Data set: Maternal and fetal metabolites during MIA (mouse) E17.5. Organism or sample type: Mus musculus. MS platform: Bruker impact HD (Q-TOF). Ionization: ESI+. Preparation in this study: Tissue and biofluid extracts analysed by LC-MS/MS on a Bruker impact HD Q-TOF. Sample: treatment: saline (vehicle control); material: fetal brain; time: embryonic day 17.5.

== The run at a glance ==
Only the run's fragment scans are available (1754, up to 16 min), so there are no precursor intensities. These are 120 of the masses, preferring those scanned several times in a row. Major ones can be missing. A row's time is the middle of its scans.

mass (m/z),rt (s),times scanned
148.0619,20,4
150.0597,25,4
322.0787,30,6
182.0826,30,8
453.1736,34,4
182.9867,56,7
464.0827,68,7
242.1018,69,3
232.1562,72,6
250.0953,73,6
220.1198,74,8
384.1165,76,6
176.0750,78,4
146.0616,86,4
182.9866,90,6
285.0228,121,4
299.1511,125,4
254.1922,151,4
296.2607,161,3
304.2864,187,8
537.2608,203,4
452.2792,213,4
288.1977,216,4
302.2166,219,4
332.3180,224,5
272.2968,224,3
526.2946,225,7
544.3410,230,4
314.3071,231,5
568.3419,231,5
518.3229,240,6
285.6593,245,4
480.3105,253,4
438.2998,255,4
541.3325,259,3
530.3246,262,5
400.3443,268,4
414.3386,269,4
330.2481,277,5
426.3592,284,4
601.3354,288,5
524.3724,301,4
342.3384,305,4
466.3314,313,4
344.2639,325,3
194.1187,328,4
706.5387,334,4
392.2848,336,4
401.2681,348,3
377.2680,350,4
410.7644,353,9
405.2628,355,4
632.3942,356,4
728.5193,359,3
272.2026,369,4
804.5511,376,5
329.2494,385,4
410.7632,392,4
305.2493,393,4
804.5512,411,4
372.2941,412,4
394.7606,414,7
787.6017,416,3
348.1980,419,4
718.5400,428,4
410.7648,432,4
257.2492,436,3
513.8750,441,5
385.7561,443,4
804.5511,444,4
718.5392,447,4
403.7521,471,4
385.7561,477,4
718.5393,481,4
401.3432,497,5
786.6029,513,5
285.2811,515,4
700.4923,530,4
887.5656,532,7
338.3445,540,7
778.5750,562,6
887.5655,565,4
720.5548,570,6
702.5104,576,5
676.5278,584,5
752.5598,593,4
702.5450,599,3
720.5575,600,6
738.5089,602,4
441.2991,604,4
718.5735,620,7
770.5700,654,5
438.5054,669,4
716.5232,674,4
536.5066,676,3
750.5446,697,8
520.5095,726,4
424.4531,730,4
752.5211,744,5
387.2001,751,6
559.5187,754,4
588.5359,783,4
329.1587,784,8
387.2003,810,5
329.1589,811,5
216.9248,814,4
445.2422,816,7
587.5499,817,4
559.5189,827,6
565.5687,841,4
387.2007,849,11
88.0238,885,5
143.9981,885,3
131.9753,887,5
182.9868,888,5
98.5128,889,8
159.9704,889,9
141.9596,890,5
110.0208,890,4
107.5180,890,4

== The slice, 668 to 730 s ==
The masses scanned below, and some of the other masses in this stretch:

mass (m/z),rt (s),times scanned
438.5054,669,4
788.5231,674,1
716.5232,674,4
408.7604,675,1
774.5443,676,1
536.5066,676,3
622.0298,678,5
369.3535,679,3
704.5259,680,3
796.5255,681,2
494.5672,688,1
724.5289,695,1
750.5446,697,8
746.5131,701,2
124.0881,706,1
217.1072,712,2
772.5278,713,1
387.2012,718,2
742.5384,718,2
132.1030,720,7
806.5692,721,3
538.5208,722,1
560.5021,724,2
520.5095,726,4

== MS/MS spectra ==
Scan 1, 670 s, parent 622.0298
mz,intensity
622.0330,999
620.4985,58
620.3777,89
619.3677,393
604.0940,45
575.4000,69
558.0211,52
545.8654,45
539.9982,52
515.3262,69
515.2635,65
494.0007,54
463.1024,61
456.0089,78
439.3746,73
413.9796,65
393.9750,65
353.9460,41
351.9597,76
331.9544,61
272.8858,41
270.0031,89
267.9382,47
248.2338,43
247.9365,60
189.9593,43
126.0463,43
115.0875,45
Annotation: By mass alone: 115.0875 C5H11N2O+. No confident formula. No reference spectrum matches.

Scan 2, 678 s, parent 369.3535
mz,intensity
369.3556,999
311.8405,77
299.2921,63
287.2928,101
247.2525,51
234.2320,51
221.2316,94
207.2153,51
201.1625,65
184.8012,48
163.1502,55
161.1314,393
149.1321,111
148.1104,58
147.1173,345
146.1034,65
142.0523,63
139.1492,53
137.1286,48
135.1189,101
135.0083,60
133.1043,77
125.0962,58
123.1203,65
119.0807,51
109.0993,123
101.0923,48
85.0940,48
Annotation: Fragments: 149.1321 C11H17+, 147.1173 C11H15+. Best ion formula, uncertain: C27H45+.

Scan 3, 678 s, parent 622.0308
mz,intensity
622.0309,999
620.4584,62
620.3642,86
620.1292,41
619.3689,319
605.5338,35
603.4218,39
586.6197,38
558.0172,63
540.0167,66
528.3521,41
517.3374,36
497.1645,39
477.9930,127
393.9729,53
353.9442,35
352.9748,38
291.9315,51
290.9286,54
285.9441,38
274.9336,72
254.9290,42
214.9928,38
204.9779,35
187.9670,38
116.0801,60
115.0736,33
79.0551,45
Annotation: Neutral losses: CH2O2 + H2O to 558.0172. By mass alone: 79.0551 C6H7+. No confident formula. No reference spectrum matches.

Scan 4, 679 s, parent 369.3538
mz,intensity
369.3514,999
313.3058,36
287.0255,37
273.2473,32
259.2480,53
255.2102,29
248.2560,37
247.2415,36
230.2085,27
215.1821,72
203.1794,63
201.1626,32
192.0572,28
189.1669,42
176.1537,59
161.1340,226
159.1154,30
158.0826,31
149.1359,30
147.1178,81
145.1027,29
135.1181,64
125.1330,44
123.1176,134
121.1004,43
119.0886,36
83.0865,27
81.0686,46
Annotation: Assigned ions: 215.1821 C16H23+, 161.1340 C12H17+, 147.1178 C11H15+, 123.1176 C9H15+. Best ion formula, uncertain: C27H45+.

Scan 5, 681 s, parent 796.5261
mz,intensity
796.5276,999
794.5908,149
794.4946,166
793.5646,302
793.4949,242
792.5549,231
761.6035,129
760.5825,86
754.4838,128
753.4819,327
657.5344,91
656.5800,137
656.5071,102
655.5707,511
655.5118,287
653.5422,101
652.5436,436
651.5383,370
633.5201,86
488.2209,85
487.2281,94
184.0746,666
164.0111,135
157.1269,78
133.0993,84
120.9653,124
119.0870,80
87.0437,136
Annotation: Neutral losses: C2H8NO4P to 655.5118. Best ion formula, uncertain: C45H76NNaO7P+. (p = 0.88) Likely class: Glycerophospholipids. This ion alone may not settle the call.

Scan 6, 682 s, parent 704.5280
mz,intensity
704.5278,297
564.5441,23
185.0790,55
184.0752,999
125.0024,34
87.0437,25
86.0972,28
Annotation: Fragments are those of a phosphatidylcholine. Mass fits PC 30:1, C38H74NO8P, as [M+H]+.

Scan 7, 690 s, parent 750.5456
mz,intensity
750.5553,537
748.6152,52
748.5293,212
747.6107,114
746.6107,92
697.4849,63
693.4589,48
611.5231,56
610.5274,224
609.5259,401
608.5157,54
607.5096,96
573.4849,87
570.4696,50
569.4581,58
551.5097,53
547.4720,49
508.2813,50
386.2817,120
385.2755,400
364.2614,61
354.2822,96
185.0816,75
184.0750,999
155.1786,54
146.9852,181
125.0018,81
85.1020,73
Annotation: Neutral losses: C2H8NO4P to 609.5259. By mass alone: 85.1020 C6H13+. No confident formula. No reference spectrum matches.

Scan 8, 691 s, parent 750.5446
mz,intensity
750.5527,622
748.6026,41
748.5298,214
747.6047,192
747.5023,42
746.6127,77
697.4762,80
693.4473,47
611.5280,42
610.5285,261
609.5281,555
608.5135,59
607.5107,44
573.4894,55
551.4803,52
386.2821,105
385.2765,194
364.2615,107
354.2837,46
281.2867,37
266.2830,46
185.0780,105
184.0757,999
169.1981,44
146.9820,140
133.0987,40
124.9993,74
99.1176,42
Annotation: Neutral losses: C2H8NO4P to 609.5281. Peaks explained: 386.2821 C21H41NO3P+, 364.2615 C18H39NO4P+. Best ion formula, uncertain: C43H77NO7P+. (p = 0.80)

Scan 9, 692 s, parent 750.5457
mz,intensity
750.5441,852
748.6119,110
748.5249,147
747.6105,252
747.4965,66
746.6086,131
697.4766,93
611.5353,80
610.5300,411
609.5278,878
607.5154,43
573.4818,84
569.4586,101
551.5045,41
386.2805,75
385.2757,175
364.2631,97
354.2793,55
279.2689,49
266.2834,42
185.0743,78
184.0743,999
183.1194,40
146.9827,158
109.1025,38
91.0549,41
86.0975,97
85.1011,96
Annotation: Assigned ions: 607.5154 C41H67O3+, 279.2689 C19H35O+, 184.0743 C5H15NO4P+, 91.0549 C7H7+, 86.0975 C5H12N+, 85.1011 C6H13+. Ion formula C43H77NO7P+; adduct and structure open. (p = 0.93) Likely class: Glycerophospholipids.

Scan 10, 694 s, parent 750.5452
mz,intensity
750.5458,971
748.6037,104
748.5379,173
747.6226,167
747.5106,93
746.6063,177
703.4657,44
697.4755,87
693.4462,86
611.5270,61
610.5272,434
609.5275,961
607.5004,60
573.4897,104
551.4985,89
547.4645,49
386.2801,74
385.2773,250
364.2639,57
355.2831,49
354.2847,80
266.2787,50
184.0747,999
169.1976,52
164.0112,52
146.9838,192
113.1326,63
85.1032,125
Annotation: Neutral losses: C2H8NO4P to 609.5275. Fragment formulas: 385.2773 C25H37O3+, 184.0747 C5H15NO4P+, 146.9838 C4H4O4P+. Best ion formula, uncertain: C43H77NO7P+. (p = 0.80)

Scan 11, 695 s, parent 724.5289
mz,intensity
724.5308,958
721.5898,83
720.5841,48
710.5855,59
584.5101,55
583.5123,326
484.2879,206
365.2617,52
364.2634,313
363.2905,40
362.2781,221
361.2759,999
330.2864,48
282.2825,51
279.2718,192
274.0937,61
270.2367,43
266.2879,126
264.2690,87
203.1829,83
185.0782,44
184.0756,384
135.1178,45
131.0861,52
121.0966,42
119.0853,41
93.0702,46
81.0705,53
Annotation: Assigned product ions: 583.5123 C39H67O3+, 484.2879 C25H43NO6P+, 361.2759 C23H37O3+, 279.2718 C19H35O+. Ion formula C41H75NO7P+; adduct and structure open. (p = 0.99) Likely class: Glycerophospholipids.

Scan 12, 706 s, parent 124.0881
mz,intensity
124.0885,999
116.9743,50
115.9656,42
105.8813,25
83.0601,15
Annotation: Best ion formula, uncertain: C6H10N3+. A better scan would help confirm this.

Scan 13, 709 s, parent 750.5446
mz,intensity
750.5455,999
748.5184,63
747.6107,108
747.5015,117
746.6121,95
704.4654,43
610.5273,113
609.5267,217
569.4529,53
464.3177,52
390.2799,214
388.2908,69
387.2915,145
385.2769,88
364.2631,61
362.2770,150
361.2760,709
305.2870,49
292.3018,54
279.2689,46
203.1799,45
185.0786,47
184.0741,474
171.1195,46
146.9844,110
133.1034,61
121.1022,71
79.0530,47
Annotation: Assigned ions: 387.2915 C25H39O3+, 361.2760 C23H37O3+, 184.0741 C5H15NO4P+, 146.9844 C4H4O4P+, 133.1034 C10H13+, 121.1022 C9H13+. Ion formula C43H77NO7P+; adduct and structure open. (p = 1.00) Likely class: Glycerophospholipids.

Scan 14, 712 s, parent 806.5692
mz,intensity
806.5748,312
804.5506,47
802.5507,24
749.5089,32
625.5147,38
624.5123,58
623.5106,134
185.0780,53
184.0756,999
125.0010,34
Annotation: Fragments are those of a phosphatidylcholine. Mass fits PC 38:6, C46H80NO8P, as [M+H]+. Sum composition; the individual chains are not resolved.

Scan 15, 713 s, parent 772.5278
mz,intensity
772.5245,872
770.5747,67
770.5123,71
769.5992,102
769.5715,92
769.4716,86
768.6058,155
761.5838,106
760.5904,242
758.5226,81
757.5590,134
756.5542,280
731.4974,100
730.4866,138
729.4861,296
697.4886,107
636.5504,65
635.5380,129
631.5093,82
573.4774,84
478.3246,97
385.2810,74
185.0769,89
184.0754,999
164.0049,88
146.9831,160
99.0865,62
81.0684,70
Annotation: Ion formula C43H76NNaO7P+; adduct and structure open. (p = 0.93) Likely class: Glycerophospholipids. This ion alone may not settle the call.

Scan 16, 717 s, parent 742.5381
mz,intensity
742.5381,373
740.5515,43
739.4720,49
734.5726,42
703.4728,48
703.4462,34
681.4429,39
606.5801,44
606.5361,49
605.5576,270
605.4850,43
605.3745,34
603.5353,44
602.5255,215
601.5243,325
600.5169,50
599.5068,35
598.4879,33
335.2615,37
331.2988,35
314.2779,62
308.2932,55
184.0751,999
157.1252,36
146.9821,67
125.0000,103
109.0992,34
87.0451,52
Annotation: Assigned product ions: 605.5576 C39H73O4+, 601.5243 C39H69O4+, 600.5169 C35H71NO4P+, 184.0751 C5H15NO4P+, 125.0000 C2H6O4P+, 87.0451 C4H7O2+. Ion formula C41H77NO8P+; adduct and structure open. (p = 1.00)

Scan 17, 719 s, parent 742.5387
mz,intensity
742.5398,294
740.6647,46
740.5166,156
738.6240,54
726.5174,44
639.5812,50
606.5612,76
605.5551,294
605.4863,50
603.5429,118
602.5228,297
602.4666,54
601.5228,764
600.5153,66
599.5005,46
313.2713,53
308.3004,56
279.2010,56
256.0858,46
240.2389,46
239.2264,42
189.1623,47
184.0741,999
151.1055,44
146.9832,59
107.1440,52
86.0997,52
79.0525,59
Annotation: Assigned product ions: 605.5551 C39H73O4+, 601.5228 C39H69O4+, 184.0741 C5H15NO4P+. Ion formula C41H77NO8P+; adduct and structure open. (p = 1.00)

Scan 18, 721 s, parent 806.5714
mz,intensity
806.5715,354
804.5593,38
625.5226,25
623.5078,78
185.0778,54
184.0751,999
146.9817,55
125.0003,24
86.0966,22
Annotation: C46H81NO8P+; most likely C46H80NO8P as [M+H]+. No structure assigned. (p = 0.93) Likely class: Glycerophospholipids.

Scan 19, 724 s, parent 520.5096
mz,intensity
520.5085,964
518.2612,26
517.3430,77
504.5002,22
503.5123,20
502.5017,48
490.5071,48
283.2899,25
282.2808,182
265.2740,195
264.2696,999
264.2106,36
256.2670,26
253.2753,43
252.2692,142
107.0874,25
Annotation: Assigned product ions: 282.2808 C18H36NO+, 264.2696 C18H34N+, 252.2692 C17H34N+. Ion formula C34H66NO2+; adduct and structure open. (p = 1.00) Likely class: Sphingolipids.

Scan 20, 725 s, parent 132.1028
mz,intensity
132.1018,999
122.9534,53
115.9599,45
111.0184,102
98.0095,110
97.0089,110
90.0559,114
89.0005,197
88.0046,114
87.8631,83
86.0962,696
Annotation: Fragments: 90.0559 C3H8NO2+, 86.0962 C5H12N+. C6H14NO2+; most likely C6H13NO2 as [M+H]+. No structure assigned. (p = 0.97). Likely class: Carboxylic acids and derivatives.
Candidates for C6H13NO2 [M+H]+, with the chance of each: Leucine, CC(C)CC(N)C(=O)O 6%; Isoleucine, CCC(C)C(N)C(=O)O 6%; Norleucine, CCCCC(N)C(=O)O 4%; none of these 84%

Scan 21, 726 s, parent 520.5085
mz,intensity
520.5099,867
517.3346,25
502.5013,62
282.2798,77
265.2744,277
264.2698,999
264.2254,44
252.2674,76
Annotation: Fragment formulas: 282.2798 C18H36NO+, 264.2698 C18H34N+. Ion formula C34H66NO2+; adduct and structure open. (p = 1.00) Likely class: Sphingolipids.

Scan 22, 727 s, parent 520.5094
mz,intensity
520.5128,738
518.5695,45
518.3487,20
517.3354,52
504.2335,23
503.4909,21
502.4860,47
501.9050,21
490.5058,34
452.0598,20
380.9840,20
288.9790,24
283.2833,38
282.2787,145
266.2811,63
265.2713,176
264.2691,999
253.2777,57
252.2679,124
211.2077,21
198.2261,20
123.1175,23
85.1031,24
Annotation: Assigned ions: 282.2787 C18H36NO+, 264.2691 C18H34N+. Lipid: Cer 18:1;O2/16:0 (C34H67NO3, [M+H-H2O]+).

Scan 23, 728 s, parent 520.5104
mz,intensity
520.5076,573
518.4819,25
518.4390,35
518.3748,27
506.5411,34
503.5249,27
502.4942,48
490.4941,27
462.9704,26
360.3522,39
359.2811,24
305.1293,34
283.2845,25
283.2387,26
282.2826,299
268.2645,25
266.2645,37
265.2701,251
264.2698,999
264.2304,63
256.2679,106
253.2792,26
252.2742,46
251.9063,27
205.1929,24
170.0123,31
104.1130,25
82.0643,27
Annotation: Assigned product ions: 282.2826 C18H36NO+, 264.2698 C18H34N+. The fragments point to ceramide: Cer 18:1;O2/16:0, C34H67NO3, [M+H-H2O]+.

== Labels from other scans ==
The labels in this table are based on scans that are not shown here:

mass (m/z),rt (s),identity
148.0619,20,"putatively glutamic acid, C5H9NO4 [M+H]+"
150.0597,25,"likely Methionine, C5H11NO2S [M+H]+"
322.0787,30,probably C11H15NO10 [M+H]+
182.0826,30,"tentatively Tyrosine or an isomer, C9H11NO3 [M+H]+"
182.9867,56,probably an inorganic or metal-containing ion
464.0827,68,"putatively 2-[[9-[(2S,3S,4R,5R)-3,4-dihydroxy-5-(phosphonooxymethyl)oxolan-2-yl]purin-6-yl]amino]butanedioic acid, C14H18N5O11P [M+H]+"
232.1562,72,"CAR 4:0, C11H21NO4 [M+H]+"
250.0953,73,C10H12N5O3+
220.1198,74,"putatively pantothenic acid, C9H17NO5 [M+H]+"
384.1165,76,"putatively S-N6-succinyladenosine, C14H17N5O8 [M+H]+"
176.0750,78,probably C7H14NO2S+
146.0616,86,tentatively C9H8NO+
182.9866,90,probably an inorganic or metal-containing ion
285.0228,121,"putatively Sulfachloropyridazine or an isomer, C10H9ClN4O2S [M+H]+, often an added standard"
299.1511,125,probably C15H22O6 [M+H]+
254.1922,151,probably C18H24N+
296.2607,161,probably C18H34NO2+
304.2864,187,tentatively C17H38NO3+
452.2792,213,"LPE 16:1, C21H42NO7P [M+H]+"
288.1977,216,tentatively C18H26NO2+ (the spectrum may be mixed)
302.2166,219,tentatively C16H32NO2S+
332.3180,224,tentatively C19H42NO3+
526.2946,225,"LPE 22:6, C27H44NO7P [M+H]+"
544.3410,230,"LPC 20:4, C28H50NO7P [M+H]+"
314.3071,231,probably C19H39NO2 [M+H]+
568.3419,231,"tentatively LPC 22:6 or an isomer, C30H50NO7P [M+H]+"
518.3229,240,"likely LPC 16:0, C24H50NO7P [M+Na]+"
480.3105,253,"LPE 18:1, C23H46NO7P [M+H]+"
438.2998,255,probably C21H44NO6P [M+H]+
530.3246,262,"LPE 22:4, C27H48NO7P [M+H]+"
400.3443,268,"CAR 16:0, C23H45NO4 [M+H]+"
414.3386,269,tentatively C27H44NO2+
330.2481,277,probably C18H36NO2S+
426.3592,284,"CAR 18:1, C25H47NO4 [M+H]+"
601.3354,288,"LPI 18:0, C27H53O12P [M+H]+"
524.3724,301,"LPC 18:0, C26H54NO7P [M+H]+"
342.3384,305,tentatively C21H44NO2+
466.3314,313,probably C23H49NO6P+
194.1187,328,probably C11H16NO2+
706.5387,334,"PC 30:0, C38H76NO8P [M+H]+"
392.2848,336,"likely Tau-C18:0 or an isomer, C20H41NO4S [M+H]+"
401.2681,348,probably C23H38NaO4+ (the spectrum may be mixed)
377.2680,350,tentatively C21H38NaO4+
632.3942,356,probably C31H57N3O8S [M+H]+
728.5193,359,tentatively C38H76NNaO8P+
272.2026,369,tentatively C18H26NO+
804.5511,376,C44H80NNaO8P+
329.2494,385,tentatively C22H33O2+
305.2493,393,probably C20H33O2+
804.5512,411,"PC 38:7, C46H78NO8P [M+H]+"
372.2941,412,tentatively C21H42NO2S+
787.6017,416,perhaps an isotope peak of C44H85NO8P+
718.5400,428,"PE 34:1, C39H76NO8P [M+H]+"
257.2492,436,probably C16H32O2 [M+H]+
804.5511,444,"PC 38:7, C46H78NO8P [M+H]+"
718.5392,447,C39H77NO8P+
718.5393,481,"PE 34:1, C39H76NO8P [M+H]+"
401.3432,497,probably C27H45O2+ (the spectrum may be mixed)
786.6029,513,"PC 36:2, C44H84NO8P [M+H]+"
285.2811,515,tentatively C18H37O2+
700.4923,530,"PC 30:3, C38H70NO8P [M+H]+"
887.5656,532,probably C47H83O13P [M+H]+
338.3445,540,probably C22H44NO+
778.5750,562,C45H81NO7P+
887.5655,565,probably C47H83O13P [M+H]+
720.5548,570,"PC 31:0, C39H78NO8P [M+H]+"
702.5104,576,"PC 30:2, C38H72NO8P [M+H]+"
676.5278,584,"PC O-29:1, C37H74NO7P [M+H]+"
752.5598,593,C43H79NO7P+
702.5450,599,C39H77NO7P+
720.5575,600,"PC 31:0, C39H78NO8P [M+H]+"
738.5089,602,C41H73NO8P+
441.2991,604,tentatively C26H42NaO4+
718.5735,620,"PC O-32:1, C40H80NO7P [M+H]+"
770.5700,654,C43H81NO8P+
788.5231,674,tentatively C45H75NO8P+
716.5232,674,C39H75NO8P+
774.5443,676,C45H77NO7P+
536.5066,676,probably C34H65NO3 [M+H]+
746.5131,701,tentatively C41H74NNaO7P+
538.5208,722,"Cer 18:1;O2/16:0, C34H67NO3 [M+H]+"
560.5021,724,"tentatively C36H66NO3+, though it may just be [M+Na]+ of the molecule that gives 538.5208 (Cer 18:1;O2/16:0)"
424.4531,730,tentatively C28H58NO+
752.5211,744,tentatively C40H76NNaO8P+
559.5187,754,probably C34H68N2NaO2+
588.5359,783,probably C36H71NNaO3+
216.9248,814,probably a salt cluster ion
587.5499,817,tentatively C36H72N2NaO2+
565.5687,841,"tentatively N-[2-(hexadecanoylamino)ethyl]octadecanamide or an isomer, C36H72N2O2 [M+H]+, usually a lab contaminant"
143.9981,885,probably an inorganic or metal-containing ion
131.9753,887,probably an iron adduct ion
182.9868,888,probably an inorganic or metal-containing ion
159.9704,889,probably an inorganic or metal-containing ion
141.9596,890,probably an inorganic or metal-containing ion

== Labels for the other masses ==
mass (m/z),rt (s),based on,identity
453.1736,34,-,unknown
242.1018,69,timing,probably [M+Na]+ of the molecule that gives 220.1198 (putatively pantothenic acid)
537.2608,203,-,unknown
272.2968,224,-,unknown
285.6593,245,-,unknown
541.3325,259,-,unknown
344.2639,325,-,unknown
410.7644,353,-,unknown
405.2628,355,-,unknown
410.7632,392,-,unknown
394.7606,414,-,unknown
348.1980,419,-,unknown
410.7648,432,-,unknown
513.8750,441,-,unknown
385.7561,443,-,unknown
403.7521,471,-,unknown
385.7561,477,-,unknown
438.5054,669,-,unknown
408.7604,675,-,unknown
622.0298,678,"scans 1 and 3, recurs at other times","unknown (perhaps background, or a peak's tail)"
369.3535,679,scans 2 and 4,tentatively C27H45+
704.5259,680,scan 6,"PC 30:1, C38H74NO8P [M+H]+"
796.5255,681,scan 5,tentatively C45H76NNaO7P+
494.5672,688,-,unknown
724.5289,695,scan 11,C41H75NO7P+
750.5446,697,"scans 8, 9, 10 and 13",tentatively C43H77NO7P+
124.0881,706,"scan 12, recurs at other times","tentatively C6H10N3+ (perhaps background, or a peak's tail)"
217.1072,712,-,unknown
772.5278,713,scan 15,probably C43H76NNaO7P+
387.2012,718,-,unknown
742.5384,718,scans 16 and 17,C41H77NO8P+
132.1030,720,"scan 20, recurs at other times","probably C6H13NO2 [M+H]+ (perhaps background, or a peak's tail)"
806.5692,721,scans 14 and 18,"PC 38:6, C46H80NO8P [M+H]+"
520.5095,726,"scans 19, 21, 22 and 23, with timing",probably [M+H-H2O]+ of the molecule that gives 538.5208 (Cer 18:1;O2/16:0)
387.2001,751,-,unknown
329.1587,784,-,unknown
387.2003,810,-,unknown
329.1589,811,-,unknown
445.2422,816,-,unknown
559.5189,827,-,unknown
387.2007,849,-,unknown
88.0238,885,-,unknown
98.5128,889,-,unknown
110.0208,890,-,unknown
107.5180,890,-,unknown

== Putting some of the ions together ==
- At 74 s, 2 masses probably come from one molecule, putatively pantothenic acid (C9H17NO5): 220.1198 [M+H]+ and 242.1018 [M+Na]+.
- At 722 s, 2 masses probably come from one molecule, Cer 18:1;O2/16:0 (C34H67NO3): 538.5208 [M+H]+ and 520.5095 [M+H-H2O]+.